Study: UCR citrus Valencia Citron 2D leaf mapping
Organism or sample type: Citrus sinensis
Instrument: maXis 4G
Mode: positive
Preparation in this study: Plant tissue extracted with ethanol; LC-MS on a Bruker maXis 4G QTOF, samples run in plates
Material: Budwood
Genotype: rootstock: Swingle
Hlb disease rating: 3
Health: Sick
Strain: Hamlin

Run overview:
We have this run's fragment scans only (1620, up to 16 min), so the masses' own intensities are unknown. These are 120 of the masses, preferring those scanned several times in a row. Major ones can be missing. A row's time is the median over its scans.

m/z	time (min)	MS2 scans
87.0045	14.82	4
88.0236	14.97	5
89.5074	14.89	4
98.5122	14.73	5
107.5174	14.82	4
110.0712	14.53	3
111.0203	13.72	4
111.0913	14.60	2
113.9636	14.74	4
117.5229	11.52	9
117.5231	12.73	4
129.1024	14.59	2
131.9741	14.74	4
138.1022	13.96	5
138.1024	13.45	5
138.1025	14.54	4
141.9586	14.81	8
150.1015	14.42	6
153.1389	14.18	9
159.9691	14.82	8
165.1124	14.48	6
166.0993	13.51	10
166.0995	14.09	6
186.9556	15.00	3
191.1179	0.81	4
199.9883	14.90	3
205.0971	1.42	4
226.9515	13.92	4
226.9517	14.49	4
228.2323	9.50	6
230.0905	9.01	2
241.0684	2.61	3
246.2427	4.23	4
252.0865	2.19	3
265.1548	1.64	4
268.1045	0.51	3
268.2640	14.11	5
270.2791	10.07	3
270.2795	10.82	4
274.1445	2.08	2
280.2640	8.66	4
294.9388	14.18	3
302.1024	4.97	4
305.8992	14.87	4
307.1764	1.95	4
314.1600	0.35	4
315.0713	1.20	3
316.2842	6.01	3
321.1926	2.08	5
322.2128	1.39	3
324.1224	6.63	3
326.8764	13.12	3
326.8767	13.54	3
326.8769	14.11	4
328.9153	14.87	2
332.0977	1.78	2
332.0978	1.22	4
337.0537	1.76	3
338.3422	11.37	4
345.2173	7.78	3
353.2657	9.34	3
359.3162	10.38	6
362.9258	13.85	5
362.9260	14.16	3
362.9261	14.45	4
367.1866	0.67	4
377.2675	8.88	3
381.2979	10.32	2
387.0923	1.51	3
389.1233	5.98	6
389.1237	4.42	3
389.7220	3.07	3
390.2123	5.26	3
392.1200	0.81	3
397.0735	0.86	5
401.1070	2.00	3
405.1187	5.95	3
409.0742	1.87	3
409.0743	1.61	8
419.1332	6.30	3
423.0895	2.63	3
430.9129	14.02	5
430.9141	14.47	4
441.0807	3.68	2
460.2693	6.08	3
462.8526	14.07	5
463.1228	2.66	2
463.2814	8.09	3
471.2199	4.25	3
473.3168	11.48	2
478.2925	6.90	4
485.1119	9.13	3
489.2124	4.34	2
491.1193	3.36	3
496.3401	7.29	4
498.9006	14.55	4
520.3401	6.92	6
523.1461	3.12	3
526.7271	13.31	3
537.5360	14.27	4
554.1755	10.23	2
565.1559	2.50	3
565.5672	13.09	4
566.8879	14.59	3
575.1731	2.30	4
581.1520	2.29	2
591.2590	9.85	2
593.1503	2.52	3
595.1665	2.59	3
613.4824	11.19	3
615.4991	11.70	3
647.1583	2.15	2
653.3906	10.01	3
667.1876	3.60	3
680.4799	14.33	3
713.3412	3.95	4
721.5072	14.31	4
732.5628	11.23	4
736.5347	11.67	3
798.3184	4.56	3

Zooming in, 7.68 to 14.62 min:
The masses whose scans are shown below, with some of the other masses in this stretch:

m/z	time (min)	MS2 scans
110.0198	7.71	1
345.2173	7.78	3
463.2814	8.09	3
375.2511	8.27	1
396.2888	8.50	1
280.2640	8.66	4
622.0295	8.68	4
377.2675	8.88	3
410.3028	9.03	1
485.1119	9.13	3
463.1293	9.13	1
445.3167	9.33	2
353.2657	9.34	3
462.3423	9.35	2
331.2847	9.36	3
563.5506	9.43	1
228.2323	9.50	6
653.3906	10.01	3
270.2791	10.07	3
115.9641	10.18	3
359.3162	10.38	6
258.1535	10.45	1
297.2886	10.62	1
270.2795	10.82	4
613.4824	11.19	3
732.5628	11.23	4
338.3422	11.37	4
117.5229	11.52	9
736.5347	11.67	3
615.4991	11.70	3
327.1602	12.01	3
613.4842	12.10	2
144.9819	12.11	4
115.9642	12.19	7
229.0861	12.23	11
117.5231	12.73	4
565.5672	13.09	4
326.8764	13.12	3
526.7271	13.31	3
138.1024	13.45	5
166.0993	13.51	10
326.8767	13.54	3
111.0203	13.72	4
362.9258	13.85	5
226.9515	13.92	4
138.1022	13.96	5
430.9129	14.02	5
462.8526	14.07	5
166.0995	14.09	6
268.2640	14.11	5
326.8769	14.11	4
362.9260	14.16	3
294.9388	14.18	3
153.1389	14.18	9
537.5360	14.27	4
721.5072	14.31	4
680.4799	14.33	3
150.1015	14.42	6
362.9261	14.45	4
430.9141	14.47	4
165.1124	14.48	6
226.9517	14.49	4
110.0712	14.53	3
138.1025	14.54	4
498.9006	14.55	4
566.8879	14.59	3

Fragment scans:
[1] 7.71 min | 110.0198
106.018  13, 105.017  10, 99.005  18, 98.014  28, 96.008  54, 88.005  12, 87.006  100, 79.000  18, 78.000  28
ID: Likely inorganic or metal-containing ion. This scan alone may not settle the call. Confidence 0.79.

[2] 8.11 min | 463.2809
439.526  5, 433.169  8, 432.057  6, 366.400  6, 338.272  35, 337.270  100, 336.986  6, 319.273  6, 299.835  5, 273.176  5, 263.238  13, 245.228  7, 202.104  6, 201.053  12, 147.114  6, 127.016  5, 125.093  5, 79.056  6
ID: Peaks explained: 263.238 C18H31O+, 245.228 C18H29+. Ion formula probably C23H44O7P+.

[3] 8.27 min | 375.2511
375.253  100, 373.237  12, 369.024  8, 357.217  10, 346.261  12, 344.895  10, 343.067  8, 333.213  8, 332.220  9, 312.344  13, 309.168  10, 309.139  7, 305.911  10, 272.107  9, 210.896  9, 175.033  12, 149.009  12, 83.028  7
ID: Composition C21H36NaO4+; not identified further. Another ion of the same compound would help confirm this.

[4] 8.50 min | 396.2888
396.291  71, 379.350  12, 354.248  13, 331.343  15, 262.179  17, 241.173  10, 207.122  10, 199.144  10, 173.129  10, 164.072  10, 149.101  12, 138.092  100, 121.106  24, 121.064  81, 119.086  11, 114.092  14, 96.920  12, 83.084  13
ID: Assigned product ions: 262.179 C16H24NO2+, 138.092 C8H12NO+, 121.064 C8H9O+, 114.092 C6H12NO+. Ion formula probably C26H38NO2+. Confidence 0.51.
Ranked candidates for C26H37NO2 [M+H]+: N-[2-(4-hydroxyphenyl)ethyl]-7-(4-pentylphenyl)heptanamide, CCCCCc1ccc(CCCCCCC(=O)NCCc2ccc(O)cc2)cc1 (14%); none of these (86%)

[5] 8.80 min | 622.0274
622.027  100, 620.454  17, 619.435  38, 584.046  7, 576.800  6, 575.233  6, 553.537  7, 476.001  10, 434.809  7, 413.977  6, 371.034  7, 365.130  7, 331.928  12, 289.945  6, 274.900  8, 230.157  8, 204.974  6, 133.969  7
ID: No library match. Formula: undetermined.

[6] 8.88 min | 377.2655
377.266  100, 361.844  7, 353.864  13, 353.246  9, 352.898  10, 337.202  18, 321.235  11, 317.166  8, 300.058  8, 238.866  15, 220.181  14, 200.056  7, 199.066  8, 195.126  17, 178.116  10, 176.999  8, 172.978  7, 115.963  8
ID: Ion formula probably C21H38NaO4+. Another ion of the same compound would help confirm this.

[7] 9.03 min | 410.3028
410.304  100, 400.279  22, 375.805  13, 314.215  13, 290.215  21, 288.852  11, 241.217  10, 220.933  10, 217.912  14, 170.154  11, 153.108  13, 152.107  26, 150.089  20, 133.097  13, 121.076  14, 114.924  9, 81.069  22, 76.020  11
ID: Composition C27H40NO2+; not identified further. This scan alone may not settle the call.

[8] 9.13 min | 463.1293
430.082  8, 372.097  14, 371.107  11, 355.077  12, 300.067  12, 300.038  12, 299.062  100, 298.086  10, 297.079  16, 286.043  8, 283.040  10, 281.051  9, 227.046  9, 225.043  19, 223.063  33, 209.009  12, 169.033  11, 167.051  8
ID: Likely siloxane background ion. Confidence 0.60.

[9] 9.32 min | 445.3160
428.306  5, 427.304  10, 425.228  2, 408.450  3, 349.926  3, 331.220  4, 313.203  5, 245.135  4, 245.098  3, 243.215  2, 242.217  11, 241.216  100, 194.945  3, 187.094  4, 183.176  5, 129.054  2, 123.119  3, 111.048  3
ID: Ion formula probably C24H45O7+. Another ion of the same compound would help confirm this. Confidence 0.72.

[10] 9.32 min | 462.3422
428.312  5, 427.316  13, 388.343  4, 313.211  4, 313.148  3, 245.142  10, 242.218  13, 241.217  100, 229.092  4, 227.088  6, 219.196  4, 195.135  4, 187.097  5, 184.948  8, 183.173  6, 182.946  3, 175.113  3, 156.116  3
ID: Ion formula probably C24H48NO7+. This scan alone may not settle the call. Confidence 0.84.

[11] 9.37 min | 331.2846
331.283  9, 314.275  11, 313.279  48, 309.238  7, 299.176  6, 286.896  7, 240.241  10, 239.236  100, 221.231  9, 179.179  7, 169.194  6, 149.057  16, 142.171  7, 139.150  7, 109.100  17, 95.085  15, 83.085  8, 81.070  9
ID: Fragments: 239.236 C16H31O+, 109.100 C8H13+. Ion C19H39O4+, likely [M+H]+ of C19H38O4; structure open. Confidence 0.85.

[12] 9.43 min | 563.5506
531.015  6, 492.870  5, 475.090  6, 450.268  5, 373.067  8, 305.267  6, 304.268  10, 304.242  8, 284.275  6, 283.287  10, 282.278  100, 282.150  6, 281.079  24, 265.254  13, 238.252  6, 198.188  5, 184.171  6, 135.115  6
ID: Composition C36H71N2O2+; not identified further. This scan alone may not settle the call. Confidence 0.98.

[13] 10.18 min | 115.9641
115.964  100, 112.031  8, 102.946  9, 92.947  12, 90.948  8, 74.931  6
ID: Likely inorganic or metal-containing ion. This scan alone may not settle the call. Confidence 0.76.

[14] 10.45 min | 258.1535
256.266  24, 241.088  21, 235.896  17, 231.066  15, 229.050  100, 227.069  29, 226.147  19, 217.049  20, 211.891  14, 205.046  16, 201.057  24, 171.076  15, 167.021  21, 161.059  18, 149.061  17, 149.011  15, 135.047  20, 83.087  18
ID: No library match. Formula: undetermined. Small ions: 83.087 C6H11+.

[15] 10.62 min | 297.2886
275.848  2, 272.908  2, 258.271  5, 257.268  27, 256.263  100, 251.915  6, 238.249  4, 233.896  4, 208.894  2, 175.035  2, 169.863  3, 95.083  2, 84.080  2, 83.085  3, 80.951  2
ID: Composition C18H37N2O+; not identified further. This scan alone may not settle the call. Confidence 0.91.

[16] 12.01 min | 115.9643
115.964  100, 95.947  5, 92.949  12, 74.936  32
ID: Likely inorganic or metal-containing ion. Confidence 0.80.

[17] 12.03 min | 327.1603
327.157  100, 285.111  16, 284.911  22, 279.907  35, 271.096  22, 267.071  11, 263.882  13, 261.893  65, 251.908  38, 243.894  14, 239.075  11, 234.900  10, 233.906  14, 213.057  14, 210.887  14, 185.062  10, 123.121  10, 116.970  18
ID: Ion formula probably C20H23O4+. This scan alone may not settle the call. Some main peaks are unassigned, so the spectrum may be mixed.

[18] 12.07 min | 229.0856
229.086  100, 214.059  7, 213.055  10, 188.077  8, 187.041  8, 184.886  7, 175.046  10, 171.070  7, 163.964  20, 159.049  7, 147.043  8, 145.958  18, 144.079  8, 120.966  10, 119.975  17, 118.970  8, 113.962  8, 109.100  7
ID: Ion formula probably C14H13O3+. This scan alone may not settle the call.

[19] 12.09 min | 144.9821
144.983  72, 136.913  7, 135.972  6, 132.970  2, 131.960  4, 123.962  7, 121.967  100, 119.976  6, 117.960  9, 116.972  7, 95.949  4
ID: Likely inorganic or metal-containing ion. Confidence 0.80.

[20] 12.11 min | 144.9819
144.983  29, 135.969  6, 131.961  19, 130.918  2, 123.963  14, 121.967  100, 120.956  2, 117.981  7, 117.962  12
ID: Likely inorganic or metal-containing ion. Confidence 0.80.

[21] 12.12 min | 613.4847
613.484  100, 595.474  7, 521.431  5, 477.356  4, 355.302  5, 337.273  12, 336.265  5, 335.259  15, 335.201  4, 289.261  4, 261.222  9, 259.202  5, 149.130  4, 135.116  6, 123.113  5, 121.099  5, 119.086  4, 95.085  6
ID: Fragments: 595.474 C39H63O4+, 337.273 C21H37O3+, 335.259 C21H35O3+, 261.222 C18H29O+. Ion formula probably C39H65O5+. Confidence 0.65.

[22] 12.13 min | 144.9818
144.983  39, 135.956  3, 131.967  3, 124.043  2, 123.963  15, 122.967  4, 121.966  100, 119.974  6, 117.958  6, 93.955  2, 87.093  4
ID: Likely inorganic or metal-containing ion. Confidence 0.80.

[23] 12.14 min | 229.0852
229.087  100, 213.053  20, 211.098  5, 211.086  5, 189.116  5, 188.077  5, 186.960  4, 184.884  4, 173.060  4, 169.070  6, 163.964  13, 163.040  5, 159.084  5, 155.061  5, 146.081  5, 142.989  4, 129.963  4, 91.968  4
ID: Composition C14H13O3+; not identified further. This scan alone may not settle the call.

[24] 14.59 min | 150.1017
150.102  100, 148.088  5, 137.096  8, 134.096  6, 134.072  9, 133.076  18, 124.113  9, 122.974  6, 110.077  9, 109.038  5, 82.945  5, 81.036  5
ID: Composition C8H12N3+; not identified further. This scan alone may not settle the call.

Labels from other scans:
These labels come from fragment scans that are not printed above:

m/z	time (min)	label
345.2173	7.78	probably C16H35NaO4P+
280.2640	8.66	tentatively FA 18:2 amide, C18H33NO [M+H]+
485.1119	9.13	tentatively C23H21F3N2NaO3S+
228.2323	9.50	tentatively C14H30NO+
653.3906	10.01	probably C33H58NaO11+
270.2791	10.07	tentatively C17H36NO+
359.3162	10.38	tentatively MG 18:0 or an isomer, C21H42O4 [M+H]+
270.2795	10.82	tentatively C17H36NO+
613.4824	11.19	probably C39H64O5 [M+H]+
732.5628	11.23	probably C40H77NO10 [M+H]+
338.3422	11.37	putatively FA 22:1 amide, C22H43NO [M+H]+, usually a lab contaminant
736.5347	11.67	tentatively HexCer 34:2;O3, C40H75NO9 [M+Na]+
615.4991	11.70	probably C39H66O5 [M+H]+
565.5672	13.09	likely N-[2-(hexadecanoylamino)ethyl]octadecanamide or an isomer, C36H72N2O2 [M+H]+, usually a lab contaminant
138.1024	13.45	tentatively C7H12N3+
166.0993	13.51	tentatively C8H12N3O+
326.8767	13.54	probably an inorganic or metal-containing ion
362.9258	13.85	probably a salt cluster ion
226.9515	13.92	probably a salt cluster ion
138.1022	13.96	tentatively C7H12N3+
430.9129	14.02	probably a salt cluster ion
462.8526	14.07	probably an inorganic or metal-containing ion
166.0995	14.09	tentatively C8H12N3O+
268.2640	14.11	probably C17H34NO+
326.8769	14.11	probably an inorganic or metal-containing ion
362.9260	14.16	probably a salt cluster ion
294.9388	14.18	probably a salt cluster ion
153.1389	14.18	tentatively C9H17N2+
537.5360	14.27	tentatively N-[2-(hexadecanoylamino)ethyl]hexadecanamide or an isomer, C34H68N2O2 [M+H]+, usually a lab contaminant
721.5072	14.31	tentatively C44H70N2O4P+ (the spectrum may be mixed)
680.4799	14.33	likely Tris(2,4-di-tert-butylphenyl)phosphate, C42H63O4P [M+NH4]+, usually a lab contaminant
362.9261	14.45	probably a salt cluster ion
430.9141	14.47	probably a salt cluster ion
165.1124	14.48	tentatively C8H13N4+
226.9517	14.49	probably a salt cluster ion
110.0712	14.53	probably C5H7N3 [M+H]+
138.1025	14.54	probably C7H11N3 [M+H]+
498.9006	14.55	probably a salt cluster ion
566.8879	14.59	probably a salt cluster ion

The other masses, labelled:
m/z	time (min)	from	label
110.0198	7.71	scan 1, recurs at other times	probably an inorganic or metal-containing ion (perhaps background, or a peak's tail)
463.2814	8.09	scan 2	tentatively C23H44O7P+
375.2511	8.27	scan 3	probably C21H36NaO4+
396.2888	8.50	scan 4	tentatively C26H38NO2+
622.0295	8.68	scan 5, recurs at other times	no label (perhaps background, or a peak's tail)
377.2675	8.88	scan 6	tentatively C21H38NaO4+
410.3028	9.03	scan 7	probably C27H40NO2+
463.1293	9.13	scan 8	probably a siloxane background ion
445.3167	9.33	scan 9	tentatively C24H45O7+
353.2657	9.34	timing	probably [M+Na]+ of the molecule that gives 331.2847 (C19H38O4)
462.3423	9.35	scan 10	tentatively C24H48NO7+
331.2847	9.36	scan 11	probably C19H38O4 [M+H]+
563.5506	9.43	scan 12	probably C36H71N2O2+
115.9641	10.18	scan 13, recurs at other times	probably an inorganic or metal-containing ion (perhaps background, or a peak's tail)
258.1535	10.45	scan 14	no label
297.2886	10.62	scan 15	probably C18H37N2O+
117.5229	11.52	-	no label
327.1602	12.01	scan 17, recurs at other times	tentatively C20H23O4+ (the spectrum may be mixed) (perhaps background, or a peak's tail)
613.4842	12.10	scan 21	tentatively C39H65O5+
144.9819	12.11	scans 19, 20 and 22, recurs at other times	probably an inorganic or metal-containing ion (perhaps background, or a peak's tail)
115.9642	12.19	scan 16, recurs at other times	probably an inorganic or metal-containing ion (perhaps background, or a peak's tail)
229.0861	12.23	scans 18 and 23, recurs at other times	tentatively C14H13O3+ (perhaps background, or a peak's tail)
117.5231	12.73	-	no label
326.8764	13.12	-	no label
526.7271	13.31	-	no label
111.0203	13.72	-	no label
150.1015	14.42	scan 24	probably C8H12N3+

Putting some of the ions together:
- At 9.36 min, 2 masses probably come from one molecule, C19H38O4: 331.2847 [M+H]+ and 353.2657 [M+Na]+.